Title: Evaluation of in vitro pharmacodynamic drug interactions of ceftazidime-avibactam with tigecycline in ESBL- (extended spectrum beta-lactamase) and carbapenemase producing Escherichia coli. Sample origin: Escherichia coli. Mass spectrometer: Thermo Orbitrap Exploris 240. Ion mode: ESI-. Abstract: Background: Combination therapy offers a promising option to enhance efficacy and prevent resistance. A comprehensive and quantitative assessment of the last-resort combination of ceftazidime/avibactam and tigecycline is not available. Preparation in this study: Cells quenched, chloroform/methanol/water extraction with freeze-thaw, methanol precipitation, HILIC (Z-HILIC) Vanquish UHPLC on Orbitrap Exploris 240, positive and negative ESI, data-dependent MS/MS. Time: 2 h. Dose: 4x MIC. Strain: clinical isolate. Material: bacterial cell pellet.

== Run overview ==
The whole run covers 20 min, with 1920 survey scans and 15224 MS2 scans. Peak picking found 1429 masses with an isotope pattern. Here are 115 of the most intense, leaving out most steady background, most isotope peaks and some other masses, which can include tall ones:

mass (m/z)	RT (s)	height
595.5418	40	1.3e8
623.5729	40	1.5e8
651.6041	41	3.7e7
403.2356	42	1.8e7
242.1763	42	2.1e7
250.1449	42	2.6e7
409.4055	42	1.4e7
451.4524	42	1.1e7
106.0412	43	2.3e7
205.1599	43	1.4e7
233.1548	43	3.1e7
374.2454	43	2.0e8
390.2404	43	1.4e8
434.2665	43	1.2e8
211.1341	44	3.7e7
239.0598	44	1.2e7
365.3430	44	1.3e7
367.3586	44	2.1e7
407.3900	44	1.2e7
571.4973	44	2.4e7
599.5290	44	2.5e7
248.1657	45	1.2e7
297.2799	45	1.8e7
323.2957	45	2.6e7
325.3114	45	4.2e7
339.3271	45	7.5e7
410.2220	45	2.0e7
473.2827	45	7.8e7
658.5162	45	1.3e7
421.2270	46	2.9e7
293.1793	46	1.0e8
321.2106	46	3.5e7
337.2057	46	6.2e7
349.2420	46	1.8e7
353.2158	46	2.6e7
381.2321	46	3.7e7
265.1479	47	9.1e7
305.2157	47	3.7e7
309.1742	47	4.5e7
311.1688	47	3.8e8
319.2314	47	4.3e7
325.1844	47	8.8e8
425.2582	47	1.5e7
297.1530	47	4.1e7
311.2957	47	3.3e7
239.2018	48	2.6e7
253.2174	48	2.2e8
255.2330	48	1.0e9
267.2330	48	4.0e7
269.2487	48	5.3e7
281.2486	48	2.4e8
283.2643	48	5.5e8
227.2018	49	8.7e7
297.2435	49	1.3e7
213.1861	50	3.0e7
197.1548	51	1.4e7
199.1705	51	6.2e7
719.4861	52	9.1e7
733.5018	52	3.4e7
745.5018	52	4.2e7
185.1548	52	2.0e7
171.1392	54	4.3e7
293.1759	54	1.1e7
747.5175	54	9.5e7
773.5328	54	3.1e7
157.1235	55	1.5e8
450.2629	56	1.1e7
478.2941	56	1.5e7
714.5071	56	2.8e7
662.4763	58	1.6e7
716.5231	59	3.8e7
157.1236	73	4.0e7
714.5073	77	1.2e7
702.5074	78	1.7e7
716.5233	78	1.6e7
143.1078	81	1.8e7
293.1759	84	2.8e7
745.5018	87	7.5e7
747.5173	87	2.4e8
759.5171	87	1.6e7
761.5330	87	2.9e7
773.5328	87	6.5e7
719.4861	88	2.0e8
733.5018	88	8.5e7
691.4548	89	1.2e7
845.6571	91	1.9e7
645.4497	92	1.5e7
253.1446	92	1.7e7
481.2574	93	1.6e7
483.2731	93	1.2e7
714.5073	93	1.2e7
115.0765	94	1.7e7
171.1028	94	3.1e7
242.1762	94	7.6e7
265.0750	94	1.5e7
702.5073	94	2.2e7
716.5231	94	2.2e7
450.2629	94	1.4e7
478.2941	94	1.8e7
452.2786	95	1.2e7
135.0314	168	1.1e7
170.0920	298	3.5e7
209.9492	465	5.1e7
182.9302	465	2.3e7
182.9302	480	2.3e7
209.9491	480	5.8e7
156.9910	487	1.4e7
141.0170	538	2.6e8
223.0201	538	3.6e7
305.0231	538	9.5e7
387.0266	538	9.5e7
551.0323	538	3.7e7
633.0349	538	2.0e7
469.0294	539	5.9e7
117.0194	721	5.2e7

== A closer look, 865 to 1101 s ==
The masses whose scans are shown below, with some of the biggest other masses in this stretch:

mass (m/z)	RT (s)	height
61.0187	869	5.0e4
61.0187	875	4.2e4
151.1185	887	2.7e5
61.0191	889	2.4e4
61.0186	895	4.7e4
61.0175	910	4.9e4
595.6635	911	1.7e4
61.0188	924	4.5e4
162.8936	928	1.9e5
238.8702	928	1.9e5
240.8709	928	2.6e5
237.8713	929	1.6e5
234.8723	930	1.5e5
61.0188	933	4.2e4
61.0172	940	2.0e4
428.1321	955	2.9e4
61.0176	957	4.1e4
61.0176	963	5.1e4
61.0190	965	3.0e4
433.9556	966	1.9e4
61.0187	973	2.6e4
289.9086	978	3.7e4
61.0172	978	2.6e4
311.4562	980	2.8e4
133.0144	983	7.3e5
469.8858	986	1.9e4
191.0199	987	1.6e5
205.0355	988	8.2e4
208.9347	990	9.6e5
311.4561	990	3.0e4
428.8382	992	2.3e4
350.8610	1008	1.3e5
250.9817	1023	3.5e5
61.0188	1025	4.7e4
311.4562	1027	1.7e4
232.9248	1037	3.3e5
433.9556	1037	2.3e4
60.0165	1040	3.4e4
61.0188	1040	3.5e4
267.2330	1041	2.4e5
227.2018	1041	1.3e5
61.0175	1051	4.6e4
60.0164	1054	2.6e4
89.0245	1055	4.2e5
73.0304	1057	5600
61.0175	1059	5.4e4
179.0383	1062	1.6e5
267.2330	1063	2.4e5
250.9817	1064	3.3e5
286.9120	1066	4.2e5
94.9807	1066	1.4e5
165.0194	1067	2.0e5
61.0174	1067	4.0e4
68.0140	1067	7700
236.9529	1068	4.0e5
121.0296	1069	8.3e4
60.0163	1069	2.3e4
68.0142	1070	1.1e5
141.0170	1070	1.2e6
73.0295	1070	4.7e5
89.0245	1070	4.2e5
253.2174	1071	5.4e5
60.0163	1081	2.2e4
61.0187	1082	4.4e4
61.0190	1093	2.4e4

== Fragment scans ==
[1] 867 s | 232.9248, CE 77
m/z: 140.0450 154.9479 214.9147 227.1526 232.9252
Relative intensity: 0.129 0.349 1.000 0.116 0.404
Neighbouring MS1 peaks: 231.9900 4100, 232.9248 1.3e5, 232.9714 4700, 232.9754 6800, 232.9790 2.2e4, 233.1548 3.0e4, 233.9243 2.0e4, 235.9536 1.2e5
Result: Ion formula probably C6H2ClN2O2S2-.
Ranked candidates for C6H3ClN2O2S2 [M-H]-:
2,1,3-benzothiadiazole-4-sulfonyl chloride, O=S(=O)(Cl)c1cccc2nsnc12: 0.28
other: 0.72

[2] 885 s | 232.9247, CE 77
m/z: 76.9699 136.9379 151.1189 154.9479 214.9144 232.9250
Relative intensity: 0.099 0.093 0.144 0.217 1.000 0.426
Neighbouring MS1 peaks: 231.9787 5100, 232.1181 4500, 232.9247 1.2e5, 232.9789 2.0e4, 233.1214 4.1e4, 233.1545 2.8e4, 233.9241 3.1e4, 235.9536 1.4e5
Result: Likely inorganic or metal-containing ion.

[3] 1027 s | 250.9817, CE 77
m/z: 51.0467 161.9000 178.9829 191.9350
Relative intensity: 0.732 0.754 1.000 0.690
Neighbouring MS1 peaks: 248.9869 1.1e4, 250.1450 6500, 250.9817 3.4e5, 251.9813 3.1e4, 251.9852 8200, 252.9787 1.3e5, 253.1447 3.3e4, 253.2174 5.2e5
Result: Likely inorganic or metal-containing ion.

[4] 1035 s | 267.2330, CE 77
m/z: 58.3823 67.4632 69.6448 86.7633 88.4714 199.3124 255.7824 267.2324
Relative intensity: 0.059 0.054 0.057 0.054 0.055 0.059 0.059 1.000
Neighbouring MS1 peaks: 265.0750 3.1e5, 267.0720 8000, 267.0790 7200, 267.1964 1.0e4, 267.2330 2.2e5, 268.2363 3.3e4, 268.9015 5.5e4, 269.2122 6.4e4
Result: Ion formula probably C17H31O2-. This scan alone may not settle the call.

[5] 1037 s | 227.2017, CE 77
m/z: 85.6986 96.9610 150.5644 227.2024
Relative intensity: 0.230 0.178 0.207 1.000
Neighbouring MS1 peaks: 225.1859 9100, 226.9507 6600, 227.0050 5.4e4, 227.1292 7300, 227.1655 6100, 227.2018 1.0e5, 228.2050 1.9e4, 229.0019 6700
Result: Ion formula probably C14H27O2-. This scan alone may not settle the call.

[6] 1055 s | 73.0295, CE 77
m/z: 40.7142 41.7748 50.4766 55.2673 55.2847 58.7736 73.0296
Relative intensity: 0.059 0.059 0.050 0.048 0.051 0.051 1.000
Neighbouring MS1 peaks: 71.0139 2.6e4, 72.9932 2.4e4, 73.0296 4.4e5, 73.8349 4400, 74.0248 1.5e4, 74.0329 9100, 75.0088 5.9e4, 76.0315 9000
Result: Ion formula C3H5O2-; adduct and structure open. This scan alone may not settle the call.

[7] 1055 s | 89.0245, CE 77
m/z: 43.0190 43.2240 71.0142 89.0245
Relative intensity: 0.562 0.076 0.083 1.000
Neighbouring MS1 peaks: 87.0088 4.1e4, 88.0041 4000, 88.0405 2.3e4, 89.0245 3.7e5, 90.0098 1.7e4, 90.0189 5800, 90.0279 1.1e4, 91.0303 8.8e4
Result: Ion formula C3H5O3-; adduct and structure open.
Assigned peaks:
m/z 43.0190 C2H3O- loss of CH2O2
m/z 71.0142 C3H3O2- loss of H2O
m/z 89.0245 C3H5O3- (precursor)

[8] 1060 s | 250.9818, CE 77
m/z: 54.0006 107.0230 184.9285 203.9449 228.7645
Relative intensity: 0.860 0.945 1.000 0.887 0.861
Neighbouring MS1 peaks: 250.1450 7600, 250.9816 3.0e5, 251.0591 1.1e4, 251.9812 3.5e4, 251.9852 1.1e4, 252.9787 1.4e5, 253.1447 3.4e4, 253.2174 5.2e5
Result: Likely inorganic or metal-containing ion.

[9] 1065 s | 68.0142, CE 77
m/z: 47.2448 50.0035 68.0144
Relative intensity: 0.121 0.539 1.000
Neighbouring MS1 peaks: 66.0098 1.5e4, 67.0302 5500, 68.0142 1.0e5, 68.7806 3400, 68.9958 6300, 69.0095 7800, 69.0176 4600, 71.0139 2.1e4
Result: Ion C3H2NO-, likely [M-H]- of C3H3NO; structure open. This scan alone may not settle the call.
Assigned peaks:
m/z 50.0035 C3N- loss of H2O
m/z 68.0144 C3H2NO- (precursor)

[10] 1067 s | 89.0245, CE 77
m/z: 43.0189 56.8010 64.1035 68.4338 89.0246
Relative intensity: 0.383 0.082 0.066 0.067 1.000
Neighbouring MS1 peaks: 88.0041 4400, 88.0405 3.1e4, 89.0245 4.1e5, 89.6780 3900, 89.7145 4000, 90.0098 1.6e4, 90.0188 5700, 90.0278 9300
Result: Ion formula C3H5O3-; adduct and structure open. This scan alone may not settle the call.
Assigned peaks:
m/z 43.0189 C2H3O- loss of CH2O2
m/z 89.0246 C3H5O3- (precursor)

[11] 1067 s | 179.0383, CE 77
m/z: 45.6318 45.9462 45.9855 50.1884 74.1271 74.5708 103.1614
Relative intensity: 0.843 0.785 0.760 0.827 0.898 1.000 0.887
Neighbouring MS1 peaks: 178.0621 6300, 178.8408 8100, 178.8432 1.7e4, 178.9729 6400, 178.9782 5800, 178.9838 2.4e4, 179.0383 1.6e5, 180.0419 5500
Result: Ion formula probably C6H11O4S-. This scan alone may not settle the call. Some main peaks are unassigned, so the spectrum may be mixed.

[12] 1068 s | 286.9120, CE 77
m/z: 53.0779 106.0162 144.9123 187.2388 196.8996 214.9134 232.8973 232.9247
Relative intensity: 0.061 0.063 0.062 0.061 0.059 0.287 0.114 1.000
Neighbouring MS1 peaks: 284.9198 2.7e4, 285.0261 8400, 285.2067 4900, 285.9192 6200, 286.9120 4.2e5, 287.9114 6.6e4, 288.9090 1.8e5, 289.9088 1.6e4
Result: Likely inorganic or metal-containing ion. This scan alone may not settle the call.

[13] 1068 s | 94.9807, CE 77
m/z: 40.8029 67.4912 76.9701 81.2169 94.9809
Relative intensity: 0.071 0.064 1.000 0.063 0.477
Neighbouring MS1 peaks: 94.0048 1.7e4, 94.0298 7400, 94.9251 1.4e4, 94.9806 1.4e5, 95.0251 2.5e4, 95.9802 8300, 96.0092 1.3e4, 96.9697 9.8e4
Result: Ion CH3O3S-, likely [M-H]- of CH4O3S; structure open. This scan alone may not settle the call.
Ranked candidates for CH4O3S [M-H]-:
Methanesulfonic acid, CS(=O)(=O)O: 0.29
C=S(=O)(O)O: 0.04
hydroxymethanesulfinic acid, O=S(O)CO: 0.03
other: 0.64
Assigned peaks:
m/z 76.9701 CHO2S- loss of H2O
m/z 94.9809 CH3O3S- (precursor)

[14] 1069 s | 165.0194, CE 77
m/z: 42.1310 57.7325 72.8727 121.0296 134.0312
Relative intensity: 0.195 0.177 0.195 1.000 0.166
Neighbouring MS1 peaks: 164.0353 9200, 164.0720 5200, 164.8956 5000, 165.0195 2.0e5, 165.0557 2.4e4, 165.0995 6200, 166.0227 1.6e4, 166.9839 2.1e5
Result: Ion C8H5O4-, likely [M-H]- of C8H6O4; structure open.
Assigned peaks:
m/z 121.0296 C7H5O2- loss of CO2

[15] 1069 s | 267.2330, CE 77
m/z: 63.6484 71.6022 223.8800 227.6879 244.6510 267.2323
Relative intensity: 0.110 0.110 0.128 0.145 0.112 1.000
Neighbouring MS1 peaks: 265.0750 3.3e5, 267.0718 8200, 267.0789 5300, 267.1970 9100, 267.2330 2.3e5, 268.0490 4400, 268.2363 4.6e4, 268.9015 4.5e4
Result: Ion formula C17H31O2-; adduct and structure open. This scan alone may not settle the call.

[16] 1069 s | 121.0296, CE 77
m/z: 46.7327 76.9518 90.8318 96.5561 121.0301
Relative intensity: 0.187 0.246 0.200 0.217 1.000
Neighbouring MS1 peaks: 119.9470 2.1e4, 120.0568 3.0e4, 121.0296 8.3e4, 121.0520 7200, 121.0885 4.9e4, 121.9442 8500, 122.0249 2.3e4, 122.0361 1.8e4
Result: Ion formula C7H5O2-; adduct and structure open. This scan alone may not settle the call.

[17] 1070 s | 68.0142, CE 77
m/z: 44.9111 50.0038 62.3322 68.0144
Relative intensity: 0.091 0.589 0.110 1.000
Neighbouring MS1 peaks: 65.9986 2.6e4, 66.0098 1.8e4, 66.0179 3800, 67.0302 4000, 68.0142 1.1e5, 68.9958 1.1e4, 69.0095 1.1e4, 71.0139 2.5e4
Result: Ion C3H2NO-, likely [M-H]- of C3H3NO; structure open. This scan alone may not settle the call.
Assigned peaks:
m/z 50.0038 C3N- loss of H2O
m/z 68.0144 C3H2NO- (precursor)

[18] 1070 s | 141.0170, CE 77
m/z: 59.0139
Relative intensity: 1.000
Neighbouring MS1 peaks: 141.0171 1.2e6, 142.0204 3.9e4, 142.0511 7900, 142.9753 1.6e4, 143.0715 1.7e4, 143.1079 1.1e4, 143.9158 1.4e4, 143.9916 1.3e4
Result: Ion formula probably C4H6NaO4-. Another ion of the same compound would help confirm this.
Assigned peaks:
m/z 59.0139 C2H3O2- loss of C2H3NaO2

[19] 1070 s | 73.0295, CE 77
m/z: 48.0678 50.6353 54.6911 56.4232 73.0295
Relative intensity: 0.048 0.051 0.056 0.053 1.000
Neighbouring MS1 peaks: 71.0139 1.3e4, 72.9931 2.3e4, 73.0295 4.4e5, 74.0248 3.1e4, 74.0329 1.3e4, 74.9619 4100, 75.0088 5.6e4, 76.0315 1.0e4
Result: Ion formula probably C3H5O2-. This scan alone may not settle the call.

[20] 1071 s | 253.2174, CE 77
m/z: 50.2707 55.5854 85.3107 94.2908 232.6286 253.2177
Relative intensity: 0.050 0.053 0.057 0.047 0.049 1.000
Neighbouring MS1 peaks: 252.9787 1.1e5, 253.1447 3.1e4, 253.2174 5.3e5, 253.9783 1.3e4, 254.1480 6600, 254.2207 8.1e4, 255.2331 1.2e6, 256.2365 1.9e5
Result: Ion formula C16H29O2-; adduct and structure open. This scan alone may not settle the call.

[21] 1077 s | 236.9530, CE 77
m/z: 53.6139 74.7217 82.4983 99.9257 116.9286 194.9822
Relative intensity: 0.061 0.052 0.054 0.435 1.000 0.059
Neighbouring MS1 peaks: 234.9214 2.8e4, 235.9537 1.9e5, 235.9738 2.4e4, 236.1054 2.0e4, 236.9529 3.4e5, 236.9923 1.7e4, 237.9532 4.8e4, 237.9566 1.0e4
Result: Likely inorganic or metal-containing ion. This scan alone may not settle the call.

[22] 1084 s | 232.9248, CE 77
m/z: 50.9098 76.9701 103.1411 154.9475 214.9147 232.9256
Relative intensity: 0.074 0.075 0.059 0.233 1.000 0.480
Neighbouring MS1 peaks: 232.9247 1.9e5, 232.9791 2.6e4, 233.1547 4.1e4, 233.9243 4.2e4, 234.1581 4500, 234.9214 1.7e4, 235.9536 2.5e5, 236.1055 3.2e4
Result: Likely inorganic or metal-containing ion.

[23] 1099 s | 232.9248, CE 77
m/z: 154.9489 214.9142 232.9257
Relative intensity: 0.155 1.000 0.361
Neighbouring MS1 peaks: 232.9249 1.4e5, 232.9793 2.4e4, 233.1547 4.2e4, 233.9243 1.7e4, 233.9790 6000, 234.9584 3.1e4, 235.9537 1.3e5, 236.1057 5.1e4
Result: Likely inorganic or metal-containing ion.

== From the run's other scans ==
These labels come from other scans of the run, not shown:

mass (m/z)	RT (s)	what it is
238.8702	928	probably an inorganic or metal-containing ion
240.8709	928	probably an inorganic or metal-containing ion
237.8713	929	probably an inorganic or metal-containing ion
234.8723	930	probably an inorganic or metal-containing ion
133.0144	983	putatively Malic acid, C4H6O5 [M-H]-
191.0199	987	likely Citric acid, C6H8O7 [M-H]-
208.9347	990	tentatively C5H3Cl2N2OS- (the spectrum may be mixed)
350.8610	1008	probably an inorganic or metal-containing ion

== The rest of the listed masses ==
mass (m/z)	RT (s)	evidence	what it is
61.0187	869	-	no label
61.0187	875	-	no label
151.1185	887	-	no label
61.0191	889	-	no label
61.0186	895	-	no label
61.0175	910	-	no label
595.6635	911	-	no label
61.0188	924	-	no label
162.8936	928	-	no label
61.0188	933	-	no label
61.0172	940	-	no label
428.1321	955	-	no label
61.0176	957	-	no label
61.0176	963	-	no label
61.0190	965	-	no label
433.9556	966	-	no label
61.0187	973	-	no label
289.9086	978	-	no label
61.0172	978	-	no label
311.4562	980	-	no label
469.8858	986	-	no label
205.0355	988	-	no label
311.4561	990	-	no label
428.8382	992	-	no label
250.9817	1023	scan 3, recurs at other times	probably an inorganic or metal-containing ion (perhaps background, or a peak's tail)
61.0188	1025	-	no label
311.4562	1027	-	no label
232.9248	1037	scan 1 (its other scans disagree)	tentatively C6H2ClN2O2S2-
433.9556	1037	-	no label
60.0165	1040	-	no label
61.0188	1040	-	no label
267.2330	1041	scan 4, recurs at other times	tentatively C17H31O2- (perhaps background, or a peak's tail)
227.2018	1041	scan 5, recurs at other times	tentatively C14H27O2- (perhaps background, or a peak's tail)
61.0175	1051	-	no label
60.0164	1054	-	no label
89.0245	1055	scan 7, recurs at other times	C3H5O3- (perhaps background, or a peak's tail)
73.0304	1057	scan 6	probably C3H5O2-
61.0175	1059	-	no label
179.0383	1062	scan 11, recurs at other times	tentatively C6H11O4S- (the spectrum may be mixed) (perhaps background, or a peak's tail)
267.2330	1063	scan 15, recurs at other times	probably C17H31O2- (perhaps background, or a peak's tail)
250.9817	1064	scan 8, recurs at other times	probably an inorganic or metal-containing ion (perhaps background, or a peak's tail)
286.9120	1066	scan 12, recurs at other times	probably an inorganic or metal-containing ion (perhaps background, or a peak's tail)
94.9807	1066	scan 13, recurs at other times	probably CH4O3S [M-H]- (perhaps background, or a peak's tail)
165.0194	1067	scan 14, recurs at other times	probably C8H6O4 [M-H]- (perhaps background, or a peak's tail)
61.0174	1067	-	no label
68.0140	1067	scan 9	probably C3H3NO [M-H]-
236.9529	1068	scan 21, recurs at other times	probably an inorganic or metal-containing ion (perhaps background, or a peak's tail)
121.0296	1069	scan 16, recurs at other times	probably C7H5O2- (perhaps background, or a peak's tail)
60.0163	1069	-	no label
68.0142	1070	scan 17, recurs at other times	probably C3H3NO [M-H]- (perhaps background, or a peak's tail)
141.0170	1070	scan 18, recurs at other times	tentatively C4H6NaO4- (perhaps background, or a peak's tail)
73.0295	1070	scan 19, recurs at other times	tentatively C3H5O2- (perhaps background, or a peak's tail)
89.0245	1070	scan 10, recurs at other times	probably C3H5O3- (perhaps background, or a peak's tail)
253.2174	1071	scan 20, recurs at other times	probably C16H29O2- (perhaps background, or a peak's tail)
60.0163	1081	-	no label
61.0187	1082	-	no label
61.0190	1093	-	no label